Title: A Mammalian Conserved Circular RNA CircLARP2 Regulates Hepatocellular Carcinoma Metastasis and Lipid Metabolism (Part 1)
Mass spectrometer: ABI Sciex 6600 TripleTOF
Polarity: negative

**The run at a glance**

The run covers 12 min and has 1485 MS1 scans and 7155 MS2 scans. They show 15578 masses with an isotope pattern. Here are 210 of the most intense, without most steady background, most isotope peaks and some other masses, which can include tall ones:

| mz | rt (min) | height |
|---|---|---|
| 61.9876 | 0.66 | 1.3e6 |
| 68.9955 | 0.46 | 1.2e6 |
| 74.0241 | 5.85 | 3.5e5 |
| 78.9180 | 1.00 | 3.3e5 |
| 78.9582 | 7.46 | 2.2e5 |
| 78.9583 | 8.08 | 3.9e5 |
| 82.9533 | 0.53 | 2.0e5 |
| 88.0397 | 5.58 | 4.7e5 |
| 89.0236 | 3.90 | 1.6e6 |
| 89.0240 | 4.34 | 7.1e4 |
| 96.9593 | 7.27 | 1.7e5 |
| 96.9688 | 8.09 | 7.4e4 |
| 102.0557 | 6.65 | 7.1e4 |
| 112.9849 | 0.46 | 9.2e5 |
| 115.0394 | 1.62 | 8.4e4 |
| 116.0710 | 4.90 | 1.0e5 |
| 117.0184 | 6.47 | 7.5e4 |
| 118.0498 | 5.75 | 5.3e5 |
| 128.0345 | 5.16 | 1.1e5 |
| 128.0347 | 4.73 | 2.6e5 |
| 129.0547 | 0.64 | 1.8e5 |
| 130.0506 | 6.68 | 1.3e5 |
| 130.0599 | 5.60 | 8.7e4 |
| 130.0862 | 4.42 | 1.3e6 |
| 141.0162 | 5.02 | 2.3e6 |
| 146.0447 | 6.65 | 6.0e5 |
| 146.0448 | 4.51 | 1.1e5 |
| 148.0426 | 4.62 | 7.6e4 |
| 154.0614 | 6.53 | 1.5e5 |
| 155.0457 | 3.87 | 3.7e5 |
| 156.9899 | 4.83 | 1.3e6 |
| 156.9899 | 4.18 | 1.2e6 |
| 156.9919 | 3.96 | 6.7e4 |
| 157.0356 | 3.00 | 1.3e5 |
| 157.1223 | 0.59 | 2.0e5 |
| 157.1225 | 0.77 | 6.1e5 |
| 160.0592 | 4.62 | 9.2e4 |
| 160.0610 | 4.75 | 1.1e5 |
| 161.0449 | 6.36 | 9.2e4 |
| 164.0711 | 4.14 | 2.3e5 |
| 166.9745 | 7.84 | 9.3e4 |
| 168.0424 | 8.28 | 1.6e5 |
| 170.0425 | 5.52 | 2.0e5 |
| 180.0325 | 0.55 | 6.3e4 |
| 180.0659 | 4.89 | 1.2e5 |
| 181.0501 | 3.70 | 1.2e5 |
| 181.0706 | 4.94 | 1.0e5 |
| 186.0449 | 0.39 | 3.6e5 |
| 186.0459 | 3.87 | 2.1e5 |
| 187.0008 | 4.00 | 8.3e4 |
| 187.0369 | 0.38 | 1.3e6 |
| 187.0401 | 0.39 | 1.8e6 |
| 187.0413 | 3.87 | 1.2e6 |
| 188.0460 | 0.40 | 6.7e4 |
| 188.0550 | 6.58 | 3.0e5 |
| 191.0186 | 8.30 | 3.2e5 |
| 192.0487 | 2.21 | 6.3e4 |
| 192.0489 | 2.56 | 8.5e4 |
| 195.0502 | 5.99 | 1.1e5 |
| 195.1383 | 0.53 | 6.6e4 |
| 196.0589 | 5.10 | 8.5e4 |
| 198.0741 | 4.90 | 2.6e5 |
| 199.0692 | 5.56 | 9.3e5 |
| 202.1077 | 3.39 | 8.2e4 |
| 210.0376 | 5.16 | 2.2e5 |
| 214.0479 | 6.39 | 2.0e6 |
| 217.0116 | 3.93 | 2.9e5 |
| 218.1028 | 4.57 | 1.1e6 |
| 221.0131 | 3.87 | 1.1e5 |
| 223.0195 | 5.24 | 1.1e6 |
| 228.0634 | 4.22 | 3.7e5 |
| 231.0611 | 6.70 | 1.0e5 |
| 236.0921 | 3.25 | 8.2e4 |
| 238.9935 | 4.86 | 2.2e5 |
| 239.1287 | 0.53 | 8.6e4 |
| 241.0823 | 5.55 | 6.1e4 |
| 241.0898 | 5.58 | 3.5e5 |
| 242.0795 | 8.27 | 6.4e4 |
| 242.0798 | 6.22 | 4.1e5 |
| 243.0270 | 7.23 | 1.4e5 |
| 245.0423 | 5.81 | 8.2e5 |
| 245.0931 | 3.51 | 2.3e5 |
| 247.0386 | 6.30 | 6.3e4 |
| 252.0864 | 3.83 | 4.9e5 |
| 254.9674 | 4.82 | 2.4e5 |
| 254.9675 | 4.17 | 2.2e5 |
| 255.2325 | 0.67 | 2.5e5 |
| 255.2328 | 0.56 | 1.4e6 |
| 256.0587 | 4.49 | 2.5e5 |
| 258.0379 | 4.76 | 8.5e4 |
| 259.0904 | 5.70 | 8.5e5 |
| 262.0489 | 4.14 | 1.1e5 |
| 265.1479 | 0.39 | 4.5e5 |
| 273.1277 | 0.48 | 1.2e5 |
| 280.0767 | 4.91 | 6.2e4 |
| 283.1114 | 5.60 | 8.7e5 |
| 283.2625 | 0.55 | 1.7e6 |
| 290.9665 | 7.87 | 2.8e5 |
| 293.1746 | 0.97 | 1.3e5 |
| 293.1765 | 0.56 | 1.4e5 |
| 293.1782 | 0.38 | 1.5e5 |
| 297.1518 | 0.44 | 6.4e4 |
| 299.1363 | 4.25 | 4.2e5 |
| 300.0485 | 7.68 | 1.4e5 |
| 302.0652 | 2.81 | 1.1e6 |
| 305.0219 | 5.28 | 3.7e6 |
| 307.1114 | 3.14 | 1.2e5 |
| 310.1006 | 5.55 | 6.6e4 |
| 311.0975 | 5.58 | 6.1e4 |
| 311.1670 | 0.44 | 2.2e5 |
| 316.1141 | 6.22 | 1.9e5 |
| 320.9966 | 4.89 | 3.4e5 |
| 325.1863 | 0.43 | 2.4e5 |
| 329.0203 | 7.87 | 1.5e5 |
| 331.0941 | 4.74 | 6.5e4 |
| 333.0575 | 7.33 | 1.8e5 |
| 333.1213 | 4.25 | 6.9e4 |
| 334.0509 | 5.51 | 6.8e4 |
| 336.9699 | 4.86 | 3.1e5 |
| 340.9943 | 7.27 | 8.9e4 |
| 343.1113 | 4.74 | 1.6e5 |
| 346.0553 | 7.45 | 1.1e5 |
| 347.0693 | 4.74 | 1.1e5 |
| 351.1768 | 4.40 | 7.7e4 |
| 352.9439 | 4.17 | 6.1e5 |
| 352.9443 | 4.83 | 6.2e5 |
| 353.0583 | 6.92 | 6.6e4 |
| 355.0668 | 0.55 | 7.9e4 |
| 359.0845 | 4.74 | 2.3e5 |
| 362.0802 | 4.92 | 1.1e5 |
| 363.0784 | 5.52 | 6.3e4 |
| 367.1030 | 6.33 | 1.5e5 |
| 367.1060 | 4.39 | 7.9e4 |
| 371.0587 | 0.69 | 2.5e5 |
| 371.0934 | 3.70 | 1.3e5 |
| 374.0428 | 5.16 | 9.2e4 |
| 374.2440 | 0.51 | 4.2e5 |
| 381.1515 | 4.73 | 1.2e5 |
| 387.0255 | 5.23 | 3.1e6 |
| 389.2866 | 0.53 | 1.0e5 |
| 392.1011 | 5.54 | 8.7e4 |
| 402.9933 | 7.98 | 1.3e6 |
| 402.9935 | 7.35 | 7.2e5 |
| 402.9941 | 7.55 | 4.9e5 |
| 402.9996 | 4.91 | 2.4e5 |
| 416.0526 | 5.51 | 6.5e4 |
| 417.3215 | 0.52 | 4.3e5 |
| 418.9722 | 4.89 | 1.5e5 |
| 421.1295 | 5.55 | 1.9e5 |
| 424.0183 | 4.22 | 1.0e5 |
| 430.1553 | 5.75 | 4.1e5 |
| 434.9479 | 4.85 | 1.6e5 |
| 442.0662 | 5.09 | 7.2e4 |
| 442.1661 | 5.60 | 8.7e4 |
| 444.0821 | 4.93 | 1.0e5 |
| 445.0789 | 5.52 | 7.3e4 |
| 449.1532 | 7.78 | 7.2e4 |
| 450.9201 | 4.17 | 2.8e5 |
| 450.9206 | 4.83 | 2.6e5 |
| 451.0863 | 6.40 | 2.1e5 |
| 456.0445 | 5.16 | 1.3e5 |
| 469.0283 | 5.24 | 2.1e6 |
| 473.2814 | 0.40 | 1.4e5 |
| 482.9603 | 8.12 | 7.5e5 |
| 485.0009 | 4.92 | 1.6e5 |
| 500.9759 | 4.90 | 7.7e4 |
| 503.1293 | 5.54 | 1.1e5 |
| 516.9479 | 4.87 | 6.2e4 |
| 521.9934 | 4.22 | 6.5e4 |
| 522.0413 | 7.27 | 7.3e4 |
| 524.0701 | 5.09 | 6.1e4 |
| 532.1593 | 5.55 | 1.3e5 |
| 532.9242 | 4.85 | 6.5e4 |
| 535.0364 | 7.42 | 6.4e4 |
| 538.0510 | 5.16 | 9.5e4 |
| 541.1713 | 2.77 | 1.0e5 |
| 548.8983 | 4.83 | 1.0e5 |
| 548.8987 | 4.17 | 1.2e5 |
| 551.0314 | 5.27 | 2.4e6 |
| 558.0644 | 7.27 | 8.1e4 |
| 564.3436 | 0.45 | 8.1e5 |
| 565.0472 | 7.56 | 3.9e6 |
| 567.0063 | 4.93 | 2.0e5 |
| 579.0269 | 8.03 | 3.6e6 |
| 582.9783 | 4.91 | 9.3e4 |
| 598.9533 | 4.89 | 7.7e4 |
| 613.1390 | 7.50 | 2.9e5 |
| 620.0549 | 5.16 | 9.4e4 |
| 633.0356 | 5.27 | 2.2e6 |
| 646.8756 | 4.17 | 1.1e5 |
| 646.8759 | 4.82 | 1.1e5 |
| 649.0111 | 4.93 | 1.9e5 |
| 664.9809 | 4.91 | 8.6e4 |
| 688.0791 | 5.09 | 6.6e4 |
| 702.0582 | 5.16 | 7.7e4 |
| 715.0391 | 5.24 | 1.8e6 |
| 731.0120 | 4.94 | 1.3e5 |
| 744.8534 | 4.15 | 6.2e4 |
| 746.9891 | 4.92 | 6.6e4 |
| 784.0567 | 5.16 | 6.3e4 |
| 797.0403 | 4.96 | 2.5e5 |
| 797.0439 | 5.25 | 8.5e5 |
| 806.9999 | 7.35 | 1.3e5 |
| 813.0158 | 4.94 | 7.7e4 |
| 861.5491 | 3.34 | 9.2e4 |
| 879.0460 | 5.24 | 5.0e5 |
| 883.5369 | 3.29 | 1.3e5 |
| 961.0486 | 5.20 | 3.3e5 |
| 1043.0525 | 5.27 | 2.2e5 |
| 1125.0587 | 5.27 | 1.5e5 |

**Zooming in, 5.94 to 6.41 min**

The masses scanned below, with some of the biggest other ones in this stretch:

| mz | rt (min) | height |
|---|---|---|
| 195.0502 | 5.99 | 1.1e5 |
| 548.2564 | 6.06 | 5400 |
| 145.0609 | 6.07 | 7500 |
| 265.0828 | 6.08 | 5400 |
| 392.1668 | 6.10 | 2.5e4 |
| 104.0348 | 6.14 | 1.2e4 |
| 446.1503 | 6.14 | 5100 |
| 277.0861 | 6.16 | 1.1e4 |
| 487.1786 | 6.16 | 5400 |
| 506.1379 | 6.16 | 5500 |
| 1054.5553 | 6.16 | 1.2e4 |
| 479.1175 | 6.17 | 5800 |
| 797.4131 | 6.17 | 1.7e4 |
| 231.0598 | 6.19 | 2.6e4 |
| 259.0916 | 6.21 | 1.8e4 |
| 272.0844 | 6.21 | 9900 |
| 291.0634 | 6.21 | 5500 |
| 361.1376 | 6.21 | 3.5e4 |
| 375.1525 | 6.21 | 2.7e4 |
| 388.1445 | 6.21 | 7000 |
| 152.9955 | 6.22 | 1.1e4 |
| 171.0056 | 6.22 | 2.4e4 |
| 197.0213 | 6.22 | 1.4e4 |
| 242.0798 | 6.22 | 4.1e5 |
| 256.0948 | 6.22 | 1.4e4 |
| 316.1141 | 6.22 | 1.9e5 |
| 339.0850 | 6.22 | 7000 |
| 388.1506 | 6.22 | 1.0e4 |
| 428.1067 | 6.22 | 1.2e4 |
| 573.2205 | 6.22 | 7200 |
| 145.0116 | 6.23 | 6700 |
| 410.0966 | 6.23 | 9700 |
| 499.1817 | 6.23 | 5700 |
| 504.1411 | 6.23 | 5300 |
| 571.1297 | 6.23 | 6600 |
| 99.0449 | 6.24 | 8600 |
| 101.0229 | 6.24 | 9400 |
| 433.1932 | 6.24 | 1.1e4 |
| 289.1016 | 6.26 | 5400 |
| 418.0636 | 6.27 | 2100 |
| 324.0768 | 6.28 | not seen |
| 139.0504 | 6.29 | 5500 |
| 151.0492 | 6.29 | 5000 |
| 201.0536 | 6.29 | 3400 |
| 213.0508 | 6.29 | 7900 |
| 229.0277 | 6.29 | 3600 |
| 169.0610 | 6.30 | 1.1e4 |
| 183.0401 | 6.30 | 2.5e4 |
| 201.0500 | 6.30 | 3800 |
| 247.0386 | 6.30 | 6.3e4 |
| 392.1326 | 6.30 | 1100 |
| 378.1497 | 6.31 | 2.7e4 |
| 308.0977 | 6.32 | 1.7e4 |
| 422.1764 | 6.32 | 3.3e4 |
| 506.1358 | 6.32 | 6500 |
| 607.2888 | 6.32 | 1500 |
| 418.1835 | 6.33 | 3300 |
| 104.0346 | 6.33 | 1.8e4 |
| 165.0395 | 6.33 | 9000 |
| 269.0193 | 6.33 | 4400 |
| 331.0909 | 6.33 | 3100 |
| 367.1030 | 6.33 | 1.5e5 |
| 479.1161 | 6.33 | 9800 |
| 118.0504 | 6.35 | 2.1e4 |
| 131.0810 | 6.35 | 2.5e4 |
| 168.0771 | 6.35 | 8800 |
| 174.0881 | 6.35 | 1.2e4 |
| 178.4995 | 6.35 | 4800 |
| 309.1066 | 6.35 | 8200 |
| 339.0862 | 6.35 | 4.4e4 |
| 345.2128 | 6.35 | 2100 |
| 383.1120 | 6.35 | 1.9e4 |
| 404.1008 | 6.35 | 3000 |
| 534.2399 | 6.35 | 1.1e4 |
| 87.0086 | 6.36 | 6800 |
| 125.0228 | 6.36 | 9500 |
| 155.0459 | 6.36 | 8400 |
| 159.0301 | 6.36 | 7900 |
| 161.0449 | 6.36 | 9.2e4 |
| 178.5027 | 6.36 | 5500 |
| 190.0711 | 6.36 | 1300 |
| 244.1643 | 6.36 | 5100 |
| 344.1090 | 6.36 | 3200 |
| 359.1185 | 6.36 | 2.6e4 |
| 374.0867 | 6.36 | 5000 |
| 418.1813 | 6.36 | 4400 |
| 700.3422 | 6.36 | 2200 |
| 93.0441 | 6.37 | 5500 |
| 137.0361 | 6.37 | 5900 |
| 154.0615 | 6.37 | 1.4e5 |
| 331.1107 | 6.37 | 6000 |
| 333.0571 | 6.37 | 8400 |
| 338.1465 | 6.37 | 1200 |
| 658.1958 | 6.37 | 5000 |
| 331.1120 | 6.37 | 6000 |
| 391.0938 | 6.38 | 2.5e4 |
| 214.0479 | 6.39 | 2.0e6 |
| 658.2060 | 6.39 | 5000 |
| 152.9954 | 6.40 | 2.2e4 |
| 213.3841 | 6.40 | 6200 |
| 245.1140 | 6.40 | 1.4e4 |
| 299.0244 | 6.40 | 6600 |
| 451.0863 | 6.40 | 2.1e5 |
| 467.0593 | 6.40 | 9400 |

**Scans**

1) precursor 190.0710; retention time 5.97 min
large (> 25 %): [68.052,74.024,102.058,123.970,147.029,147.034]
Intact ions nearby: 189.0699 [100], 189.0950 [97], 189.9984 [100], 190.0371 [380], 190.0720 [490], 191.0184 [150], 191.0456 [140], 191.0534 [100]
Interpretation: Tentative composition C7H12NO5-. A better scan would help confirm this. The spectrum may be mixed.

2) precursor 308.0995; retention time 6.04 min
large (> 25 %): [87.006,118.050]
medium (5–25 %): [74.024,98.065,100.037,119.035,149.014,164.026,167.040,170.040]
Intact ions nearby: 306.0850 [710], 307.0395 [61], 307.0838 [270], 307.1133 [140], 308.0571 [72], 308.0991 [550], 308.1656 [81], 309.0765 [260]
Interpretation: Composition C11H18NO9-; not identified further. Much of the strong signal is not assigned to this ion.

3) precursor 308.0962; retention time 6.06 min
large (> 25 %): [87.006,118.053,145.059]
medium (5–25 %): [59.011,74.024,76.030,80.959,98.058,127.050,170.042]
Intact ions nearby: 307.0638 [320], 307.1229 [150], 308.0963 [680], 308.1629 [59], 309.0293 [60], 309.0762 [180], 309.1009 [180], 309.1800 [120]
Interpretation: Composition C11H18NO9-; not identified further. A better scan would help confirm this. Much of the strong signal is not assigned to this ion.

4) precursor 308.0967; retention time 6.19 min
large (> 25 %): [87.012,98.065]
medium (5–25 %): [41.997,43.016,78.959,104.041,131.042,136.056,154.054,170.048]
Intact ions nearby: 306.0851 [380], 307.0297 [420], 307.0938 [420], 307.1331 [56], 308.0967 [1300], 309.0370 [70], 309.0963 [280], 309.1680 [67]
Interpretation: Composition C11H18NO9-; not identified further. Confidence 0.91. Likely class: Organooxygen compounds. A better scan would help confirm this.

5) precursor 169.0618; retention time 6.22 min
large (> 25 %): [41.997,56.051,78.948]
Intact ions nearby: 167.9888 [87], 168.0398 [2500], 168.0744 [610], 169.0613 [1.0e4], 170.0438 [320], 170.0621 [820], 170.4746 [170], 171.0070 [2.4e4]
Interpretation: Tentative composition C7H9N2O3-. Much of the strong signal is not assigned to this ion.

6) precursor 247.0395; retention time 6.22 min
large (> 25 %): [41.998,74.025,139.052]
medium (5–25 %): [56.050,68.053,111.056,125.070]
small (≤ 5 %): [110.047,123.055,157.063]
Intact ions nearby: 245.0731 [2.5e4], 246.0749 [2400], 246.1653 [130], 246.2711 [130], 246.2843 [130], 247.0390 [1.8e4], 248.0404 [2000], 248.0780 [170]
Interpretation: C8H11N2O5S-; most likely C8H12N2O5S as [M-H]-. No structure assigned. Confidence 0.99. Likely class: Carboxylic acids and derivatives.
Peaks: 41.998 CNO-; 56.050 C3H6N-; 74.025 C2H4NO2-; 111.056 C5H7N2O-

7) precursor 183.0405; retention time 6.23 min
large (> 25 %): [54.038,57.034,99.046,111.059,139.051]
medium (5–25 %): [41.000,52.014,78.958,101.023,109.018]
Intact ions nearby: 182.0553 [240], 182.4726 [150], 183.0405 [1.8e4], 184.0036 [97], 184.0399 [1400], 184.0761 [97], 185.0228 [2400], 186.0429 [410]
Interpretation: C7H7N2O4-; most likely C7H8N2O4 as [M-H]-. No structure assigned. Confidence 0.74.
Peaks: 57.034 C3H5O-; 99.046 C5H7O2- (loss of C2N2O2); 109.018 C5H3NO2-•; 139.051 C6H7N2O2- (loss of CO2)

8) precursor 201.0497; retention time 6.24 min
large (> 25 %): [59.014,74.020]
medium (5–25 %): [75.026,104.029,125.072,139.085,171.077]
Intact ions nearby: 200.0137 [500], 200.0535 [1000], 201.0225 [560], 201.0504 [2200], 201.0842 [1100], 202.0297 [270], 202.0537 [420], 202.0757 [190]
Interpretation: Low-mass fragments fit 59.014 C2H3O2-. No formula scored well. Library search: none.

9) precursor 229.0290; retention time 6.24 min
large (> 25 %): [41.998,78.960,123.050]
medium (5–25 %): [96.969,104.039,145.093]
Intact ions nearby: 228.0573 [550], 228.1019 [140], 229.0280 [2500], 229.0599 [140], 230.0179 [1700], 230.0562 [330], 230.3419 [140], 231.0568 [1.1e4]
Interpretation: Tentative composition C8H9N2O4S-. Another ion of the same compound would help confirm this. Much of the strong signal is not assigned to this ion.

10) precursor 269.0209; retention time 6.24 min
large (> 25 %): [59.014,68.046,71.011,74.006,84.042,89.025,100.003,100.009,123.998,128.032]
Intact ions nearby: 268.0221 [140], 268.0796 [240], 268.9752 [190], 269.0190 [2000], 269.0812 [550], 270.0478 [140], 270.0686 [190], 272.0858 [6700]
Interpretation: C8H10N2NaO5S-; most likely C8H12N2O5S as [M+Na-2H]-. No structure assigned. Confidence 0.92. Likely class: Carboxylic acids and derivatives. Another ion of the same compound would help confirm this.
Peaks: 59.014 C2H3O2-; 71.011 CH4NaO2-; 74.006 C2H4NS-; 84.042 C2H7NNaO-; 89.025 C3H5O3-; 100.003 C3H2NO3-; 123.998 C6H4OS-•; 128.032 C3H7NNaO3-

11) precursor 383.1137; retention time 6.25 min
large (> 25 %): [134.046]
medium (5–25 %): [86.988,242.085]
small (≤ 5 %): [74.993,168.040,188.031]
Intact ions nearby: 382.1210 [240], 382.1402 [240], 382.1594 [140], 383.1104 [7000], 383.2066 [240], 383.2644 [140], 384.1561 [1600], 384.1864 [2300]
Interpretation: C14H20N6O5S, [M-H]-: S-adenosylhomocysteine or an isomer (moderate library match). Nc1ncnc2c1ncn2C1OC(CSCCC(N)C(=O)O)C(O)C1O. (Nucleosides, nucleotides, and analogues / 5-deoxyribonucleosides)

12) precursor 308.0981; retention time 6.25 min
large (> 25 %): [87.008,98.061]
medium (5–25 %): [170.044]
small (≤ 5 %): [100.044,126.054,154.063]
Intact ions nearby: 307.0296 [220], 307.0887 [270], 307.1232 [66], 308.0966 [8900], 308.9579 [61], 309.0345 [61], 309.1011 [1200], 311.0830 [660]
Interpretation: [M-H]-, C11H19NO9, CC(O)=NC1C(O)CC(O)(C(=O)O)OC1C(O)C(O)CO, N-acetylneuraminate [level 2] The isomer Aceneuramic acid (CC(=O)NC(C(O)CC(=O)C(=O)O)C(O)C(O)C(O)CO) fits about as well. Belongs to Organooxygen compounds.
Peaks: 87.008 C3H3O3-; 98.061 C5H8NO-

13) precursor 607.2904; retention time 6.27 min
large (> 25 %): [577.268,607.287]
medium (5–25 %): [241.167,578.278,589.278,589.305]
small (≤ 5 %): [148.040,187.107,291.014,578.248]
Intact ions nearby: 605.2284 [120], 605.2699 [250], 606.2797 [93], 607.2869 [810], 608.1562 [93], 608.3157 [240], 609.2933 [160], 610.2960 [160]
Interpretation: Mass differences fit H2O to 589.278. Tentative formulas, best first: C34H38F3N4O3- 0.20. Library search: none.

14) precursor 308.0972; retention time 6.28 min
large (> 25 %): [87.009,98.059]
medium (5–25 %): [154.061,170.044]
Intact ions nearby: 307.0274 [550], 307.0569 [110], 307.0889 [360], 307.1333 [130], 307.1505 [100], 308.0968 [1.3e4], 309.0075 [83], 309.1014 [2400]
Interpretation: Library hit: N-acetylneuraminate; C11H19NO9; [M-H]-; CC(O)=NC1C(O)CC(O)(C(=O)O)OC1C(O)C(O)CO. Alternative with the same formula: Aceneuramic acid (CC(=O)NC(C(O)CC(=O)C(=O)O)C(O)C(O)C(O)CO). Class: Organooxygen compounds.
Peaks: 87.009 C3H3O3-

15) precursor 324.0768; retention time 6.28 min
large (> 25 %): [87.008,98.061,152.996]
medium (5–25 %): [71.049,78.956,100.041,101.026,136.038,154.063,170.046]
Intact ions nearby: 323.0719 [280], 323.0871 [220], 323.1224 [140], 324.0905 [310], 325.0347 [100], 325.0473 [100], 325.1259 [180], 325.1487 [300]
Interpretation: Tentative composition C11H18NO8S-. Confidence 0.53.
Peaks: 71.049 C4H7O-; 87.008 C3H3O3-; 98.061 C5H8NO-; 100.041 C4H6NO2-; 154.063 C8H10O3-•; 170.046 C7H8NO4-
Structure candidates for C11H19NO8S [M-H]-, most likely first: CC(=O)NC1C(O)CC(O)(C(=O)O)OC1C(O)C(O)CS (0.17); CC(=S)NC1C(O)CC(O)(C(=O)O)OC1C(O)C(O)CO (0.04); other (0.79)

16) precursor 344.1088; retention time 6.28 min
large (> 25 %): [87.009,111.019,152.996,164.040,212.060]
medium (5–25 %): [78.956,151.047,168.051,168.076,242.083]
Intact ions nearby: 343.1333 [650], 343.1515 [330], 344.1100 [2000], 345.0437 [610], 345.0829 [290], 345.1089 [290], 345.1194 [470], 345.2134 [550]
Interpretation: Tentative composition C13H18N3O8-. A better scan would help confirm this. Confidence 0.69.
Peaks: 87.009 C3H3O3-; 111.019 C4H3N2O2-; 168.051 C4H10NO6-; 168.076 C7H10N3O2-; 212.060 C12H8N2O2-•

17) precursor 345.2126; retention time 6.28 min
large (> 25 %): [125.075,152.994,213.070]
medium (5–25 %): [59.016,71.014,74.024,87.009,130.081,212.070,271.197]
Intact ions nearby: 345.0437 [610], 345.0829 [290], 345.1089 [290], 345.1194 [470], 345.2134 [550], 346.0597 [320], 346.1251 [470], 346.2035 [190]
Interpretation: Low-mass fragments fit 87.009 C3H3O3-, 74.024 C2H4NO2-, 71.014 C3H3O2-. No formula scored well. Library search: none. The spectrum may be mixed.

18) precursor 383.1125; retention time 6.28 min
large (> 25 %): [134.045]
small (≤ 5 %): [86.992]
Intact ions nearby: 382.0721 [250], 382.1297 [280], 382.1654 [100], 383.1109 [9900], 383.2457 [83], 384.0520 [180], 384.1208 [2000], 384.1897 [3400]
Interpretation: Level 2: S-adenosylhomocysteine | C14H20N6O5S | [M-H]- | Nc1ncnc2c1ncn2C1OC(CSCCC(N)C(=O)O)C(O)C1O. Compound class: Nucleosides, nucleotides, and analogues / 5-deoxyribonucleosides.
Peaks: 134.045 C4H8NO4-

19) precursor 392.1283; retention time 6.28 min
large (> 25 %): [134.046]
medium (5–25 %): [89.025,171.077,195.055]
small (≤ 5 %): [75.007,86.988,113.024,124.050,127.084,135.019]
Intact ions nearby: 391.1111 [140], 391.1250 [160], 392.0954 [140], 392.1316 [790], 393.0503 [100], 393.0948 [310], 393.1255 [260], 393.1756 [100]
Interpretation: Tentative formulas, best first: C18H22N3O5S- 0.61. Under C18H22N3O5S-: fragment formulas: 195.055 C12H7N2O-, 171.077 C7H11N2O3-, 134.046 C4H8NO4-, 113.024 C5H5O3-, 89.025 C3H5O3-. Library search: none.

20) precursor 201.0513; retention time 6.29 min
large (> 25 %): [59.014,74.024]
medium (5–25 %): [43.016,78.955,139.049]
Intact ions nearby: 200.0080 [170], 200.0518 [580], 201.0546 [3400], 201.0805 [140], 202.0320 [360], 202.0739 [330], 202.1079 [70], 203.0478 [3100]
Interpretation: Tentative composition C7H9N2O5-. Another ion of the same compound would help confirm this. Confidence 0.85.
Peaks: 59.014 C2H3O2-; 74.024 C2H4NO2-

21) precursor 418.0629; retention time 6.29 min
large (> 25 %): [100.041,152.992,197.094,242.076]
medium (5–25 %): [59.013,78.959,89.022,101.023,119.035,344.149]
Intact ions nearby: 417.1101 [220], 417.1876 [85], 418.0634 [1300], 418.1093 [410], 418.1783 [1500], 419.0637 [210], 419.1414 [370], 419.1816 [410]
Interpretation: Low-mass fragments fit 100.041 C4H6NO2-. Tentative formulas, best first: C14H17N3O10P- 0.23. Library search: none. The spectrum may be mixed.

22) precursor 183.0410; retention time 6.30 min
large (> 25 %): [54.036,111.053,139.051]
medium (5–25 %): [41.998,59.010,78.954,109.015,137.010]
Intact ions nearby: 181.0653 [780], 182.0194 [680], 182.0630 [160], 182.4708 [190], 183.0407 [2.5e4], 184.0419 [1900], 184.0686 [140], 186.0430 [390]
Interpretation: C7H7N2O4-; most likely C7H8N2O4 as [M-H]-. No structure assigned. Confidence 0.87.
Peaks: 41.998 CNO-; 54.036 C3H4N-; 139.051 C6H7N2O2- (loss of CO2)

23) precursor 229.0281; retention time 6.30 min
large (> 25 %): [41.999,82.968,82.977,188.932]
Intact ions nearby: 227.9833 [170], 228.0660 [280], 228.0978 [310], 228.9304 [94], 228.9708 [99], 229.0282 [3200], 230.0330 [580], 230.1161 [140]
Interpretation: Likely Asulam, COC(=O)NS(=O)(=O)c1ccc(N)cc1 (C8H10N2O4S, [M-H]-). Much of the strong signal is not assigned to this ion.

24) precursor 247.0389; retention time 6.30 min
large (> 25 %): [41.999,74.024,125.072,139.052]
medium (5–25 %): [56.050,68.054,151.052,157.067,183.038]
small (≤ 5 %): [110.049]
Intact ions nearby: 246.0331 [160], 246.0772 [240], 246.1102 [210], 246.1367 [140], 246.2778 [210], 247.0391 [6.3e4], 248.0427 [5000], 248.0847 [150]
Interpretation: C8H11N2O5S-; most likely C8H12N2O5S as [M-H]-. No structure assigned. Confidence 0.99. Likely class: Carboxylic acids and derivatives.
Peaks: 41.999 CNO-; 56.050 C3H6N-; 74.024 C2H4NO2-; 125.072 C6H9N2O-; 151.052 C7H7N2O2- (loss of CH4O3S)

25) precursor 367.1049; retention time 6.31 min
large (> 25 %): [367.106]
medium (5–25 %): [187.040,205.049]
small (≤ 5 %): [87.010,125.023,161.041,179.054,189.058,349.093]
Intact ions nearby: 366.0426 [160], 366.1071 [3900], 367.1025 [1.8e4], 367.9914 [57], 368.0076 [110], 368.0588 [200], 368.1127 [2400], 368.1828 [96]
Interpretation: Mass differences fit H2O to 349.093, C6H12O6 to 187.040. Tentative formulas, best first: C18H15N4O5- 0.41. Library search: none.

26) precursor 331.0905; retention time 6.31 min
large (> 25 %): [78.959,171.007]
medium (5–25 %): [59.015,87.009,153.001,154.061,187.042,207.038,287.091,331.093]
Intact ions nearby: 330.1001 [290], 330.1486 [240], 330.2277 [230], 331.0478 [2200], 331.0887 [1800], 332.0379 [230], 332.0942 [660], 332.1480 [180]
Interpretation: Low-mass fragments fit 87.009 C3H3O3-, 59.015 C2H3O2-. No formula scored well. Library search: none. The spectrum may be mixed.

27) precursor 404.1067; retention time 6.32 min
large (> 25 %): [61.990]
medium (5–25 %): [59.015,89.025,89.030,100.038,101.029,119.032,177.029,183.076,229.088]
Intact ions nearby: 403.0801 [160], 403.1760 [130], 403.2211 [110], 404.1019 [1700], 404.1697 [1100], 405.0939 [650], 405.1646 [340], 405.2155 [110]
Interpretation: Low-mass fragments fit 89.025 C3H5O3-, 59.015 C2H3O2-. No formula scored well. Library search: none.

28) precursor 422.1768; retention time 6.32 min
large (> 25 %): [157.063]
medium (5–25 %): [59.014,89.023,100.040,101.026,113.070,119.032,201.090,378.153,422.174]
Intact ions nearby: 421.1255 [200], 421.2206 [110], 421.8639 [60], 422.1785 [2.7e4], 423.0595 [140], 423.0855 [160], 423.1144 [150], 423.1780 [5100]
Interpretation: C16H28N3O10-; most likely C16H29N3O10 as [M-H]-. No structure assigned. Confidence 0.99. Likely class: Organooxygen compounds.
Peaks: 59.014 C2H3O2-; 89.023 C3H5O3-; 100.040 C4H6NO2-; 157.063 C9H7N3-•; 422.174 precursor
Structure candidates for C16H29N3O10 [M-H]-, most likely first: CC(=O)NC1C(OC(C)C(N)C(=O)NC(C(=O)O)C(C)O)OC(CO)C(O)C1O (in silico) (0.16); CC(=O)NC1C(OC(C)C(NC(=O)C(N)C(C)O)C(=O)O)OC(CO)C(O)C1O (in silico) (0.05); other (0.79)

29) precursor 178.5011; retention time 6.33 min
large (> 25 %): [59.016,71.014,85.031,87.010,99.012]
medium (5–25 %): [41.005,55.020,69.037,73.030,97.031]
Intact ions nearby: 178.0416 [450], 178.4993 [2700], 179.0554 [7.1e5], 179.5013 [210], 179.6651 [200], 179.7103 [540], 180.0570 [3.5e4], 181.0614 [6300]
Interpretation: No formula scored well. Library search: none. The spectrum may be mixed.

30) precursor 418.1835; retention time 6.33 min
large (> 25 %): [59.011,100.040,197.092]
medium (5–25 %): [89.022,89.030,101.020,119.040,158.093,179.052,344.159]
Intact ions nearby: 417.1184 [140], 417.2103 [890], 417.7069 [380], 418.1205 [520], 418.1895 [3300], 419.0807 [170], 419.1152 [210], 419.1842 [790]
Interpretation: C17H28N3O9-; most likely C17H29N3O9 as [M-H]-. No structure assigned. Confidence 0.76.
Peaks: 100.040 C4H6NO2-; 158.093 C6H12N3O2-; 197.092 C9H13N2O3-; 344.159 C15H24N2O7-•
Structure candidates for C17H29N3O9 [M-H]-, most likely first: CC(=O)NC1C(OC(C)C(N)C(=O)N2CCCC2C(=O)O)OC(CO)C(O)C1O (in silico) (0.11); CC(=O)NC1C(OC(C)C(NC(=O)C2CCCN2)C(=O)O)OC(CO)C(O)C1O (in silico) (0.07); other (0.82)

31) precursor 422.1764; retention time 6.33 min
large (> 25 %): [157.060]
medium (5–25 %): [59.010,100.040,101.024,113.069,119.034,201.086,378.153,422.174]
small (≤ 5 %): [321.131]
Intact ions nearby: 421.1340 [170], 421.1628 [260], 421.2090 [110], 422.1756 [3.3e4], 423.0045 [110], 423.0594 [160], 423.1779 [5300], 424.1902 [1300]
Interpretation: C16H28N3O10-; most likely C16H29N3O10 as [M-H]-. No structure assigned.

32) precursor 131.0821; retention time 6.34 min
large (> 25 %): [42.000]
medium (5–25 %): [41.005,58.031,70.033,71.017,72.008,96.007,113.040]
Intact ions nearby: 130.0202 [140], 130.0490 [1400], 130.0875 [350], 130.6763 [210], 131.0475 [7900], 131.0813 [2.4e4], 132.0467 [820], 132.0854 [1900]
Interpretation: Composition C5H11N2O2-; not identified further. A better scan would help confirm this.

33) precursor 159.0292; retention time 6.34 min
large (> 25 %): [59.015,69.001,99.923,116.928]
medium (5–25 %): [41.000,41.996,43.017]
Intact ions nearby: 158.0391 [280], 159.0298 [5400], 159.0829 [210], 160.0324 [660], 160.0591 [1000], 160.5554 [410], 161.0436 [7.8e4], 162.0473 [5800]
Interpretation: Composition C6H7O5-; not identified further. Much of the strong signal is not assigned to this ion.

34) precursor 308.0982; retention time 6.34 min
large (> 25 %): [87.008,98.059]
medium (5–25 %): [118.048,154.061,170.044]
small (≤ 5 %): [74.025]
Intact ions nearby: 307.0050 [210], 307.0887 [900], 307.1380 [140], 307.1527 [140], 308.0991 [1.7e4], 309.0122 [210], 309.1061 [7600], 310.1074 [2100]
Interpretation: N-acetylneuraminate, C11H19NO9, [M-H]-, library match (level 2). SMILES CC(O)=NC1C(O)CC(O)(C(=O)O)OC1C(O)C(O)CO The isomer Aceneuramic acid (CC(=O)NC(C(O)CC(=O)C(=O)O)C(O)C(O)C(O)CO) fits about as well. Compound class: Organic oxygen compounds / Organooxygen compounds.
Peaks: 87.008 C3H3O3-

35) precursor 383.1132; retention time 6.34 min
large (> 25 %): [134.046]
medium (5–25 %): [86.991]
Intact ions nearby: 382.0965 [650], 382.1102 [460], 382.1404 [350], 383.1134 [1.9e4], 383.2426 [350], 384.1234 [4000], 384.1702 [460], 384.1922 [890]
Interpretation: [M-H]- of S-adenosylhomocysteine (C14H20N6O5S); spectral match. OC1C(O)C(CSCCC(N)C(=O)O)OC1n1cnc2c(N)ncnc21. (5-deoxyribonucleosides).
Peaks: 86.991 C3H3OS-

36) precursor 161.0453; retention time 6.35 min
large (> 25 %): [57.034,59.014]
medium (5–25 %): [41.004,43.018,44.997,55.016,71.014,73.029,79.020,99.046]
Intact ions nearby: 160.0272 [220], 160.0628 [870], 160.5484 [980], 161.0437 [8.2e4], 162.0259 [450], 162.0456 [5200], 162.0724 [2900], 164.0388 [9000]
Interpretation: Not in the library, but it fragments like sorbosonic acid (O=C(O)C(=O)C(O)C(O)C(O)CO) offset by -31.9898 = -O2. Ion C6H9O5-, neutral C6H10O5. Treat the relationship as a lead only.
Peaks: 41.004 C2HO-; 43.018 C2H3O-; 57.034 C3H5O-; 59.014 C2H3O2-; 71.014 C3H3O2- (loss of C3H6O3); 73.029 C3H5O2- (loss of C3H4O3); 99.046 C5H7O2- (loss of CH2O3)

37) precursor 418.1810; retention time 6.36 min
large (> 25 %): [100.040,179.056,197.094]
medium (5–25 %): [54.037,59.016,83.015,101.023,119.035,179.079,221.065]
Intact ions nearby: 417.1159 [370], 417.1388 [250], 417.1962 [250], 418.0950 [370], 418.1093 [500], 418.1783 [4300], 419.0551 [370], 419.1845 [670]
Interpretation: C17H28N3O9-; most likely C17H29N3O9 as [M-H]-. No structure assigned. Confidence 0.79.
Peaks: 100.040 C4H6NO2-; 119.035 C4H7O4-; 179.056 C6H11O6-; 197.094 C9H13N2O3-
Structure candidates for C17H29N3O9 [M-H]-, most likely first: CC(=O)NC1C(OC(C)C(N)C(=O)N2CCCC2C(=O)O)OC(CO)C(O)C1O (in silico) (0.11); CC(=O)NC1C(OC(C)C(NC(=O)C2CCCN2)C(=O)O)OC(CO)C(O)C1O (in silico) (0.07); other (0.82)

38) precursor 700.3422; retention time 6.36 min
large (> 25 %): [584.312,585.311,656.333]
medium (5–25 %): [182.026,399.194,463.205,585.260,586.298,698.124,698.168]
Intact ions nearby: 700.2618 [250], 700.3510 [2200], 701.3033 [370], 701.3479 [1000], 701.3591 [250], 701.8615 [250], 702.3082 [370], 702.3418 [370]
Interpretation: Formula only (level 4): C38H45F2N7O4, [M-H]-.
Peaks: 656.333 C36H43FN7O4- (loss of C2HF)

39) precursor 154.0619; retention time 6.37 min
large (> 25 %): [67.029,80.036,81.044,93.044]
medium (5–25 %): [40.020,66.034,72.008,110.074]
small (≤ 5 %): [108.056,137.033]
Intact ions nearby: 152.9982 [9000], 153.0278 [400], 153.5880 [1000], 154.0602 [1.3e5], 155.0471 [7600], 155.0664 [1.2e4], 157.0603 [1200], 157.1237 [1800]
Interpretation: Tentative composition C6H8N3O2-. This spectrum alone may not be enough to confirm it. Much of the strong signal is not assigned to this ion.

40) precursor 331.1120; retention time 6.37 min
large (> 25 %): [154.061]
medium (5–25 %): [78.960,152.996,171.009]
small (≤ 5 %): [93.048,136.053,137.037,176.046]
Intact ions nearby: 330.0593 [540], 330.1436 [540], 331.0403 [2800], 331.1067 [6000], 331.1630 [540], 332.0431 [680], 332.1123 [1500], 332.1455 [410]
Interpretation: C6H9N3O2, [2M+Na-2H]-: histidine or an isomer (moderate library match). NC(Cc1cnc[nH]1)C(=O)O. (Organic acids and derivatives > Carboxylic acids and derivatives).
Peaks: 154.061 C6H8N3O2-; 176.046 C8H6N3O2-

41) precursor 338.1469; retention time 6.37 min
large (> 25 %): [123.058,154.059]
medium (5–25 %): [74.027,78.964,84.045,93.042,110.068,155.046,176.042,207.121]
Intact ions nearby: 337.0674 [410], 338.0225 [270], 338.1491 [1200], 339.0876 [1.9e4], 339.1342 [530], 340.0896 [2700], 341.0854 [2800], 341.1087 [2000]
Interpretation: Low-mass fragments fit 84.045 C4H6NO-. No formula scored well. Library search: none.

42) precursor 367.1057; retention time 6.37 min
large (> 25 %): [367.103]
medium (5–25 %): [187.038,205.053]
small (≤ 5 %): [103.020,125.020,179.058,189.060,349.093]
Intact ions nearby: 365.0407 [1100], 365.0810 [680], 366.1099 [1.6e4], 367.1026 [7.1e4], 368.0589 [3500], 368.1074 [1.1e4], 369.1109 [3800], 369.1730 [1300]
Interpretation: Mass differences fit C6H10O5 to 205.053. Tentative formulas, best first: C16H20N2O6P- 0.78. If right, neutral C16H21N2O6P, [M-H]-. Under C16H20N2O6P-: assigned ions: 349.093 C16H18N2O5P-, 187.038 C4H12O6P-, 179.058 C5H12N2O3P-. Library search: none.

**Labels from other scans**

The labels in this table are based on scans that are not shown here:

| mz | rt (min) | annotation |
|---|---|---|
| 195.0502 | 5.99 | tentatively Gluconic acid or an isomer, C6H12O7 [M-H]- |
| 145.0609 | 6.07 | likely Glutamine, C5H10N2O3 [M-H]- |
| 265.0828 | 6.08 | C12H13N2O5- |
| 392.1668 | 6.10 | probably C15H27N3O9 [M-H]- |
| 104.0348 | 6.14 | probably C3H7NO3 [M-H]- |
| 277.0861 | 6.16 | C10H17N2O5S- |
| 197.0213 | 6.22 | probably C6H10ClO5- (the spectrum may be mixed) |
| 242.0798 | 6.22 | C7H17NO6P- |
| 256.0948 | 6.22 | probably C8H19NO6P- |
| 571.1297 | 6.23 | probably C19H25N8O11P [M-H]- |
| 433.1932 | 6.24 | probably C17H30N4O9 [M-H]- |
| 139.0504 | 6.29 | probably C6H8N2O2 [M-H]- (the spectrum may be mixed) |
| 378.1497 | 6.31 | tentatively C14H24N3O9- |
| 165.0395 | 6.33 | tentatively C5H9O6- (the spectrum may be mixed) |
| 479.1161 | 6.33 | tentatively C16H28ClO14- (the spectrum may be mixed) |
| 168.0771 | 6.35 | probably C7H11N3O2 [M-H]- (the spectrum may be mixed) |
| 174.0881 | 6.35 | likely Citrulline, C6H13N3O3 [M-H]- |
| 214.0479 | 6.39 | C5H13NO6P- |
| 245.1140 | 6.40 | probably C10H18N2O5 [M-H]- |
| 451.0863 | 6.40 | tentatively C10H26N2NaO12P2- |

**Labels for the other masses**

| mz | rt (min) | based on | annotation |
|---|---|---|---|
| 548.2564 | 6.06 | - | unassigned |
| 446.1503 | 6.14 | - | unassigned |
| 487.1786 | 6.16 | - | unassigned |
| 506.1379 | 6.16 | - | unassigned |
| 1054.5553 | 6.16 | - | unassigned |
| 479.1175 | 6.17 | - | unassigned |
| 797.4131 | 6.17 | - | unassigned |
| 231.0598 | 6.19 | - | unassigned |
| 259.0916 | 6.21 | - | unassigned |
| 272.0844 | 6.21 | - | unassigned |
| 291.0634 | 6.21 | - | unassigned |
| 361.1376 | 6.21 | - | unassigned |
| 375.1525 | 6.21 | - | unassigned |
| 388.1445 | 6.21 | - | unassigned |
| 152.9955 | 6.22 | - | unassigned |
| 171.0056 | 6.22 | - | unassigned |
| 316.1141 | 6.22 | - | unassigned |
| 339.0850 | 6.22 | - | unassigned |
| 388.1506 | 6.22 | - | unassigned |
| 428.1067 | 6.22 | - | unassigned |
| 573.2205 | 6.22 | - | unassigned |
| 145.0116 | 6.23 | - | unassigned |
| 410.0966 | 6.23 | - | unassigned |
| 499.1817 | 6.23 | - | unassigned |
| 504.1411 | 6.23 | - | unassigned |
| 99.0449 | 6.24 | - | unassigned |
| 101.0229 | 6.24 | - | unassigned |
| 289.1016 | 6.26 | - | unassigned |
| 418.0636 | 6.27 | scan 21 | unassigned |
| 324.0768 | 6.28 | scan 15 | tentatively C11H18NO8S- (not in the survey scan, so doubtful) |
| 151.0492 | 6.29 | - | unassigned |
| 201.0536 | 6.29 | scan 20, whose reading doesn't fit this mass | unassigned |
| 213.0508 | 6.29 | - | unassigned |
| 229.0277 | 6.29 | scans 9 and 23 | likely Asulam, C8H10N2O4S [M-H]- (the spectrum may be mixed) |
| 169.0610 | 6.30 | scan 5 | tentatively C7H9N2O3- (the spectrum may be mixed) |
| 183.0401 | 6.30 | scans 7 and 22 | probably C7H8N2O4 [M-H]- |
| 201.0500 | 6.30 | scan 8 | unassigned |
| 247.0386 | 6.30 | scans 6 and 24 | probably C8H12N2O5S [M-H]- |
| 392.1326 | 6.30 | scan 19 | unassigned |
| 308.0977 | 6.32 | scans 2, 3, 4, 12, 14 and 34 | putatively N-acetylneuraminate or an isomer, C11H19NO9 [M-H]- |
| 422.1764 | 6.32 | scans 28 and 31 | probably C16H29N3O10 [M-H]- |
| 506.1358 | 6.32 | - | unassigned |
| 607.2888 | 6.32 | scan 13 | unassigned |
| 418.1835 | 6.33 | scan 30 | probably C17H29N3O9 [M-H]- |
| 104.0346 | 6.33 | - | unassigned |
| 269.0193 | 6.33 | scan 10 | probably C8H12N2O5S [M+Na-2H]- |
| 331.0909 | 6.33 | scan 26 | unassigned |
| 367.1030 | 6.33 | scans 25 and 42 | unassigned |
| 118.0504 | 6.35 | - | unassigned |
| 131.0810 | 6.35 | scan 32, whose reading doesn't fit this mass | unassigned |
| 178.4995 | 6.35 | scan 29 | unassigned |
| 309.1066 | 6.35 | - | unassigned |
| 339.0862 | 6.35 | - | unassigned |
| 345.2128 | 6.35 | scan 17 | unassigned |
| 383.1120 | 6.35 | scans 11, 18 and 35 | putatively S-adenosylhomocysteine, C14H20N6O5S [M-H]- |
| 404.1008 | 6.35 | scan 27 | unassigned |
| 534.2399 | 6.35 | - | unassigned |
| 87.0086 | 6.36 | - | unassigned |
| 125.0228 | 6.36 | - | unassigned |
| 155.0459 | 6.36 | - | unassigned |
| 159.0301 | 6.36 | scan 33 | probably C6H7O5- (the spectrum may be mixed) |
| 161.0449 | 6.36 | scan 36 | C6H9O5- |
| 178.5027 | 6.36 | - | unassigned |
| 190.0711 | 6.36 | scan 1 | tentatively C7H12NO5- (the spectrum may be mixed) |
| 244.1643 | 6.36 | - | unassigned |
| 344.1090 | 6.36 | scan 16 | tentatively C13H18N3O8- |
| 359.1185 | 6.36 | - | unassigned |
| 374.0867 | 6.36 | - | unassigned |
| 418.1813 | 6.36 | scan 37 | probably C17H29N3O9 [M-H]- |
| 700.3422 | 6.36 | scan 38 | probably C38H45F2N7O4 [M-H]- |
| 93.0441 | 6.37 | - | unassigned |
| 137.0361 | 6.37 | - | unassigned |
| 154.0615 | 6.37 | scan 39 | tentatively C6H8N3O2- (the spectrum may be mixed) |
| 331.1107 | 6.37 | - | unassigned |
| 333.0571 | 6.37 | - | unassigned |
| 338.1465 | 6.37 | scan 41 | unassigned |
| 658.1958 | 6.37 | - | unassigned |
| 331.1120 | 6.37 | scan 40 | tentatively histidine or an isomer, C6H9N3O2 [2M+Na-2H]- |
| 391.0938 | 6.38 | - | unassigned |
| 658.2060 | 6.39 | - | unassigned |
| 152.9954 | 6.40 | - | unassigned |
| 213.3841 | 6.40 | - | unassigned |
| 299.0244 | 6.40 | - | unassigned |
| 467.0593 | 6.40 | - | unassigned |